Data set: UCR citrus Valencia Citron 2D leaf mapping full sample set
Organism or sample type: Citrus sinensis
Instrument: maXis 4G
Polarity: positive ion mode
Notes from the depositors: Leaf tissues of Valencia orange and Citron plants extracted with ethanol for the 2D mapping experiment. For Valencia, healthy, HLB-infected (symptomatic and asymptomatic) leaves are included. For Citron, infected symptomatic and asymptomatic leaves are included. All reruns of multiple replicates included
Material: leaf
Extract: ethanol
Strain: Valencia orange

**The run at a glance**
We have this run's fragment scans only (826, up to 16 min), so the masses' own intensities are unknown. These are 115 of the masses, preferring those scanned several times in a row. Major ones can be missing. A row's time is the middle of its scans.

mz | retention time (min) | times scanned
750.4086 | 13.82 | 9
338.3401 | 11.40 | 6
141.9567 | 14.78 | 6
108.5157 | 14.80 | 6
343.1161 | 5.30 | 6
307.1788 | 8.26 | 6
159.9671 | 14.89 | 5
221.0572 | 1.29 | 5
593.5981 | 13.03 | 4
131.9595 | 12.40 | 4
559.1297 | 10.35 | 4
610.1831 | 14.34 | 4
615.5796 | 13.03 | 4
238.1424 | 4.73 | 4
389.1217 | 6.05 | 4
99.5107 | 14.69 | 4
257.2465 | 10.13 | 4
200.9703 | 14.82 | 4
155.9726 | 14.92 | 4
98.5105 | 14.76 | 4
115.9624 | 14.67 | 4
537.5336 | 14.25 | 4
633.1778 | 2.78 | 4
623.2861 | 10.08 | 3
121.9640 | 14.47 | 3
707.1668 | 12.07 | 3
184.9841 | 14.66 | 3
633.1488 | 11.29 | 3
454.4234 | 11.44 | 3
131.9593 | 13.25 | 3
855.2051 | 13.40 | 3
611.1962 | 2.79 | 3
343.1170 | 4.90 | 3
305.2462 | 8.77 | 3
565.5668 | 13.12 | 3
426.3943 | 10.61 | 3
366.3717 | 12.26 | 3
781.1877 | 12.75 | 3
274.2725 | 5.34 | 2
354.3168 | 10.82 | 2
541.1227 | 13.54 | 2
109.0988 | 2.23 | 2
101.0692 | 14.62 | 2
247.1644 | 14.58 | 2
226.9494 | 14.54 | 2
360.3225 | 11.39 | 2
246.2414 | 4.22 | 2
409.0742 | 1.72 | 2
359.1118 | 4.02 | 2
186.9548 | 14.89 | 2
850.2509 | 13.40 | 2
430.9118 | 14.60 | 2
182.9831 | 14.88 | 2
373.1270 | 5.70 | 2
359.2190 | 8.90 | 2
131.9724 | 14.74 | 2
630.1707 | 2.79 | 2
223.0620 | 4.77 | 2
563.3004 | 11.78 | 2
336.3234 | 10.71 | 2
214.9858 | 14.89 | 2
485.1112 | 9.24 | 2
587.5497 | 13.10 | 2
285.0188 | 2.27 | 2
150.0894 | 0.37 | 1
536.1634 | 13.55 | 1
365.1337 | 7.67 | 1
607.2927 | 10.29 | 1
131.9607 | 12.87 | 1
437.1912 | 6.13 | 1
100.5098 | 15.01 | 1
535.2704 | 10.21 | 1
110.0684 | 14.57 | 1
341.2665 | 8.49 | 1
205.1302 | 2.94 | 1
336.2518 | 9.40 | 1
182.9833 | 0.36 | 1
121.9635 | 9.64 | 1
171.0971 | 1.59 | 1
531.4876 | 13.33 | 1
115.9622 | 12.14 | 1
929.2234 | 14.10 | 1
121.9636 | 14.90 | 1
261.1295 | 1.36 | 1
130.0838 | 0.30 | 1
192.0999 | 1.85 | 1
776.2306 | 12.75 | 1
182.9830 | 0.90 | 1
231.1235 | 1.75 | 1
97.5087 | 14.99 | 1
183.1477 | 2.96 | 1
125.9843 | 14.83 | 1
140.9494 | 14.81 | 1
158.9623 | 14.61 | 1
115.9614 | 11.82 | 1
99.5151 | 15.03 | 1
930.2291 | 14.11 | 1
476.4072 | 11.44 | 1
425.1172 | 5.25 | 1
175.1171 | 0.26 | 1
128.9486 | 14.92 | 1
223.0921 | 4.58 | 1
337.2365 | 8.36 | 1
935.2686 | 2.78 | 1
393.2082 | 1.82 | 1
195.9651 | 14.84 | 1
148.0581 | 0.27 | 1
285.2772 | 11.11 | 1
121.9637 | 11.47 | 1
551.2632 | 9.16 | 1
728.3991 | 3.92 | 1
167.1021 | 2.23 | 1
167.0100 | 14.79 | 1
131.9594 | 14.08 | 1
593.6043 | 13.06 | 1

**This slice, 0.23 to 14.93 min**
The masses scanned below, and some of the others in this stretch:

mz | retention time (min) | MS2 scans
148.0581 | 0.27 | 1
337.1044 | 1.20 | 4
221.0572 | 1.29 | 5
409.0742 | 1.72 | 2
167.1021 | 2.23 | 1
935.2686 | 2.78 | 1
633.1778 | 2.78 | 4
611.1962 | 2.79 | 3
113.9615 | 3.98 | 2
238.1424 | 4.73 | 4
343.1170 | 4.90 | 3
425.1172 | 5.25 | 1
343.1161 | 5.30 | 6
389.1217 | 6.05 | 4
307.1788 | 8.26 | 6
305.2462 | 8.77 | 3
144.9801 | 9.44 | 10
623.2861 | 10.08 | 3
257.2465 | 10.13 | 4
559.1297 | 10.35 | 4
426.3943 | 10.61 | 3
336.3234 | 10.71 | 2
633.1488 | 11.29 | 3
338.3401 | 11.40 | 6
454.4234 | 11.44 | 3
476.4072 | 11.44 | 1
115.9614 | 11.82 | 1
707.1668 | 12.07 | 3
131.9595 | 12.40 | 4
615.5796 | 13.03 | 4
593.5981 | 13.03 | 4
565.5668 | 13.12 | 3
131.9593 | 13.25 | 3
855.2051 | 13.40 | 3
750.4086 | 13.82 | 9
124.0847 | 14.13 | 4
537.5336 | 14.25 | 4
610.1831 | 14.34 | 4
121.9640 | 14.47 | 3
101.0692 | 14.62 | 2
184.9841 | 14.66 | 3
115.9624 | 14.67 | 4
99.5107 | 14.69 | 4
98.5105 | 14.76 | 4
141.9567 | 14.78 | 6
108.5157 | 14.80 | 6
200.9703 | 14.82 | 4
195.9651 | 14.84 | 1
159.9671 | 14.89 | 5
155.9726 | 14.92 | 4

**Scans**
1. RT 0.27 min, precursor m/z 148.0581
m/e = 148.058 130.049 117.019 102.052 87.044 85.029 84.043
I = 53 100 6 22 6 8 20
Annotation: Losses from the precursor: CH2O2 to 102.052, CH2O2 + H2O to 84.043. Formula: undetermined. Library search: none.

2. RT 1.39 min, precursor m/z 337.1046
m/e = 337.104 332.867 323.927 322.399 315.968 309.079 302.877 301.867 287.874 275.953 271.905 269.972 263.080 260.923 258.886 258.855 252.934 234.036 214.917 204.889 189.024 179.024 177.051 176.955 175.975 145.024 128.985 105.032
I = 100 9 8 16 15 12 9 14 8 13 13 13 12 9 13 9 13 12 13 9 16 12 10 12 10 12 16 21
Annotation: Ion formula probably C18H18NaO5+. Much of the strong signal is not assigned to this ion.

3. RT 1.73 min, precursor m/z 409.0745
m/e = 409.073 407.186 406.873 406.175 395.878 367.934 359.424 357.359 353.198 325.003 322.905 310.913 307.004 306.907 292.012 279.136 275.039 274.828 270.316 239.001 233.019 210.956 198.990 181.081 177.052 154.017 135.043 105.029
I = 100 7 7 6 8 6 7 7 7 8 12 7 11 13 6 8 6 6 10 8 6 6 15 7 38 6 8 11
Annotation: Composition C16H18NaO11+; not identified further. A better scan would help confirm this.

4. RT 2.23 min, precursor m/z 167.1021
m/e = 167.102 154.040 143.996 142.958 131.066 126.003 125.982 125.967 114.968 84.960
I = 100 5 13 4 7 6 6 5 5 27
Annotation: Reads as siloxane background ion. A better scan would help confirm this. Estimated probability 0.88.

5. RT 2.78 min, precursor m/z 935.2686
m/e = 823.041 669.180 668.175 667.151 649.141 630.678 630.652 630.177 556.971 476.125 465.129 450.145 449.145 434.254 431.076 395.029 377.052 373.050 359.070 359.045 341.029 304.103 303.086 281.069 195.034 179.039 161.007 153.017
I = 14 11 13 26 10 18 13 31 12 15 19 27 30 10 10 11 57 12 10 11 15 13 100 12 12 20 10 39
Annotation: Ion formula probably C39H51O26+. Estimated probability 0.59.
Peaks: 153.017 C7H5O4+ | 161.007 C5H5O6+ | 303.086 C16H15O6+ | 341.029 C17H9O8+ | 431.076 C24H15O8+ | 669.180 C26H37O20+

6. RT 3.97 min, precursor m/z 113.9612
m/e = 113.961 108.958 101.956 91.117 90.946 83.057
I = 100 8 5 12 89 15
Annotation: Reads as inorganic or metal-containing ion. A better scan would help confirm this. Estimated probability 0.54.

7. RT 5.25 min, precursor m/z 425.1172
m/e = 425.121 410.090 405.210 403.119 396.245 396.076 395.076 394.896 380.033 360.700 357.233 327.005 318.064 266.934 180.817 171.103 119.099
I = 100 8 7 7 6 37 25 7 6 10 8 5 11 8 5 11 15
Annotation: Composition C21H22NaO8+; not identified further. A better scan would help confirm this.

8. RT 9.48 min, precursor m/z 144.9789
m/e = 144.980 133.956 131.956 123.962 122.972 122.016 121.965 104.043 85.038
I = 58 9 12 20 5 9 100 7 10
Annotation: Reads as inorganic or metal-containing ion. Estimated probability 0.80.

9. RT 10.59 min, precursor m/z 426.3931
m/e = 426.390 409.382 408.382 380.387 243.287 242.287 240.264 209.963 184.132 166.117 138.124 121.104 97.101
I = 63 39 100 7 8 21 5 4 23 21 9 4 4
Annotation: Ion formula probably C26H52NO3+. A better scan would help confirm this. Estimated probability 0.83.
Peaks: 97.101 C7H13+ | 184.132 C10H18NO2+ | 380.387 C25H50NO+ loss of CH2O2 | 408.382 C26H50NO2+ loss of H2O | 426.390 precursor

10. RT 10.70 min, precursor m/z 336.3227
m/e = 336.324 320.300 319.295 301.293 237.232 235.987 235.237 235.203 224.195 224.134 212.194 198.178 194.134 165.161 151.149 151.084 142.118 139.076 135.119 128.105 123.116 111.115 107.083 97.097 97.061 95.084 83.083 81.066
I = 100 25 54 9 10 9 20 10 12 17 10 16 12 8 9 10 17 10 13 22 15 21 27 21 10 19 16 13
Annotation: Ion formula probably C22H42NO+. A better scan would help confirm this. Much of the strong signal is not assigned to this ion.

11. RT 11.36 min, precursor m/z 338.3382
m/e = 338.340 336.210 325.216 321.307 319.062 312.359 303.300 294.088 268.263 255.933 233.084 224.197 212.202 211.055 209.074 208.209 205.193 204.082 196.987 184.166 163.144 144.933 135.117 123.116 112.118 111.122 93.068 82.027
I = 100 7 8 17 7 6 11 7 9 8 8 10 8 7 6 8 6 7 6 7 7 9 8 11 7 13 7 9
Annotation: Losses from the precursor: H2O + NH3 to 303.300. Formula: undetermined. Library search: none.

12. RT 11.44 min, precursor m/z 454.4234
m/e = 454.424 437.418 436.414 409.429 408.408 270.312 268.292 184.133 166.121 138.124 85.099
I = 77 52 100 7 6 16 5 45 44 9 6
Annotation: Tentatively 10-(octadecylamino)-10-oxodecanoic acid, CCCCCCCCCCCCCCCCCCNC(=O)CCCCCCCCC(=O)O or a related isomer (C28H55NO3, [M+H]+). Estimated probability 0.65. Class: Fatty Acyls.
Peaks: 166.121 C10H16NO+ | 184.133 C10H18NO2+ | 436.414 C28H54NO2+ loss of H2O | 454.424 precursor

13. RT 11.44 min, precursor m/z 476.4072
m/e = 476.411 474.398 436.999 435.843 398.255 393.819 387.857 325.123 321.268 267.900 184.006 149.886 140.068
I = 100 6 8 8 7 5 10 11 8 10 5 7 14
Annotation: Comes out with scan 12, and together they fit one molecule, C28H55NO3, as [M+H]+ there and [M+Na]+ here. The ion is then C28H55NNaO3+.

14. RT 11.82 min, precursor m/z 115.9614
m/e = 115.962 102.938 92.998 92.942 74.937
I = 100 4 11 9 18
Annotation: Reads as inorganic or metal-containing ion. Estimated probability 0.80.

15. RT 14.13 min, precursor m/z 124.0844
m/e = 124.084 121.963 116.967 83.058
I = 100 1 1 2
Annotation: Ion formula probably C4H11N3Na+. A better scan would help confirm this.

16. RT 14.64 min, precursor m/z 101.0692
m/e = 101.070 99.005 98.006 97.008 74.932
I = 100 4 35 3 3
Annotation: Ion formula probably C4H9N2O+.

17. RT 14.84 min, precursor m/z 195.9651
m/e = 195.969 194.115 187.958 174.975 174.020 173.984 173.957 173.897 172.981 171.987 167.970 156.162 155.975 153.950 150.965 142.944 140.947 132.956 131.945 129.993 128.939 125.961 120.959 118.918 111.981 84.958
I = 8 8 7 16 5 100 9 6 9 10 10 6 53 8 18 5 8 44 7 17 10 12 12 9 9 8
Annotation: Reads as inorganic or metal-containing ion. A better scan would help confirm this. Estimated probability 0.78.

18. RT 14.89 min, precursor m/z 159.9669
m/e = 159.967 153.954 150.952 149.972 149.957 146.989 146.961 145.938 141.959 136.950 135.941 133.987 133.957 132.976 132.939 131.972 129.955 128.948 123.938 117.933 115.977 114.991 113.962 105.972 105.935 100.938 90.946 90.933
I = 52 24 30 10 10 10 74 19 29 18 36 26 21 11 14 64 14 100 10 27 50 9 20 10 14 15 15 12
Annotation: Reads as inorganic or metal-containing ion. A better scan would help confirm this. Estimated probability 0.70.

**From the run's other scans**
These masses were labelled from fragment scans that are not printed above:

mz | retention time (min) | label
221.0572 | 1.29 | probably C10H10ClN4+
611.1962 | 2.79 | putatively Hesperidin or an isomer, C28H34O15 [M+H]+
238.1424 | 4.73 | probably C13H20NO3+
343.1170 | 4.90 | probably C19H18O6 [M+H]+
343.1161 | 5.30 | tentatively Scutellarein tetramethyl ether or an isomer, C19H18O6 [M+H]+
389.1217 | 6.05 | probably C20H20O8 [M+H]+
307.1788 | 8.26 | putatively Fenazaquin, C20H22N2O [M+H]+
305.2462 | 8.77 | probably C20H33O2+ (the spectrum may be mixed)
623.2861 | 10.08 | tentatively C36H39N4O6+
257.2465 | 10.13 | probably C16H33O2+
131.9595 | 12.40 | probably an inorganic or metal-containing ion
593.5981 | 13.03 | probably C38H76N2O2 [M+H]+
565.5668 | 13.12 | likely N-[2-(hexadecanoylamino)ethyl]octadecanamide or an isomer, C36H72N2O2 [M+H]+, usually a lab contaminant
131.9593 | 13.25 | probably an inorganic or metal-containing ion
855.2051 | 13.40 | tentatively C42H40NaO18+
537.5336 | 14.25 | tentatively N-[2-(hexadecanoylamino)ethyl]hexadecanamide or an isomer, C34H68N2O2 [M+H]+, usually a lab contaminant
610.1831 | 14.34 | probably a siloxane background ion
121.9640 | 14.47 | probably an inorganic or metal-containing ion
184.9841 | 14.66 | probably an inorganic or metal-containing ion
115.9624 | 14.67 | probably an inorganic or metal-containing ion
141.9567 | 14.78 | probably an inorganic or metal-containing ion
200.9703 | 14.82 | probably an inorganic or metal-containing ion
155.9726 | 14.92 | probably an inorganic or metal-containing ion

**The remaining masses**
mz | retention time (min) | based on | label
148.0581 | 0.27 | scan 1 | unknown
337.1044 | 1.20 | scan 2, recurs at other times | tentatively C18H18NaO5+ (the spectrum may be mixed) (perhaps background, or a peak's tail)
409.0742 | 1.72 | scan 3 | probably C16H18NaO11+
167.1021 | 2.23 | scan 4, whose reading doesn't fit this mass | unknown
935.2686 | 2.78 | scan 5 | tentatively C39H51O26+
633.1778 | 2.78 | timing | probably [M+Na]+ of the molecule that gives 611.1962 (putatively Hesperidin or an isomer)
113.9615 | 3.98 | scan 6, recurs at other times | probably an inorganic or metal-containing ion (perhaps background, or a peak's tail)
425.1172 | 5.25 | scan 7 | probably C21H22NaO8+
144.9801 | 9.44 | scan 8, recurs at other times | probably an inorganic or metal-containing ion (perhaps background, or a peak's tail)
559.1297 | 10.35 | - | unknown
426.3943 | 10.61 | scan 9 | tentatively C26H52NO3+
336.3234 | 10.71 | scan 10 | tentatively C22H42NO+ (the spectrum may be mixed)
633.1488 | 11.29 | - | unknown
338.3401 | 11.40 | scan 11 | unknown
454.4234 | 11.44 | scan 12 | tentatively 10-(octadecylamino)-10-oxodecanoic acid or an isomer, C28H55NO3 [M+H]+, usually a lab contaminant
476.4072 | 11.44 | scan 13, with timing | probably [M+Na]+ of the molecule that gives 454.4234 (tentatively 10-(octadecylamino)-10-oxodecanoic acid or an isomer), usually a lab contaminant
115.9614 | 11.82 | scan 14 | probably an inorganic or metal-containing ion
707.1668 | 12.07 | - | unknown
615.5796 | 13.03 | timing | probably [M+Na]+ of the molecule that gives 593.5981 (C38H76N2O2)
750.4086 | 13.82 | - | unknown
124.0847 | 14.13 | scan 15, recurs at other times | tentatively C4H11N3Na+ (perhaps background, or a peak's tail)
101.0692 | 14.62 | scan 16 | tentatively C4H9N2O+
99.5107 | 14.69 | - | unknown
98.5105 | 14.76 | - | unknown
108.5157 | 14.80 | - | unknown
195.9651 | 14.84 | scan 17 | probably an inorganic or metal-containing ion
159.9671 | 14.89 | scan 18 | probably an inorganic or metal-containing ion

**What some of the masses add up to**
- At 2.79 min, 2 masses probably come from one molecule, putatively Hesperidin or an isomer (C28H34O15): 611.1962 [M+H]+ and 633.1778 [M+Na]+.
- At 11.44 min, 2 masses probably come from one molecule, tentatively 10-(octadecylamino)-10-oxodecanoic acid or an isomer (C28H55NO3), usually a lab contaminant: 454.4234 [M+H]+ and 476.4072 [M+Na]+.
- At 13.03 min, 2 masses probably come from one molecule, C38H76N2O2: 593.5981 [M+H]+ and 615.5796 [M+Na]+.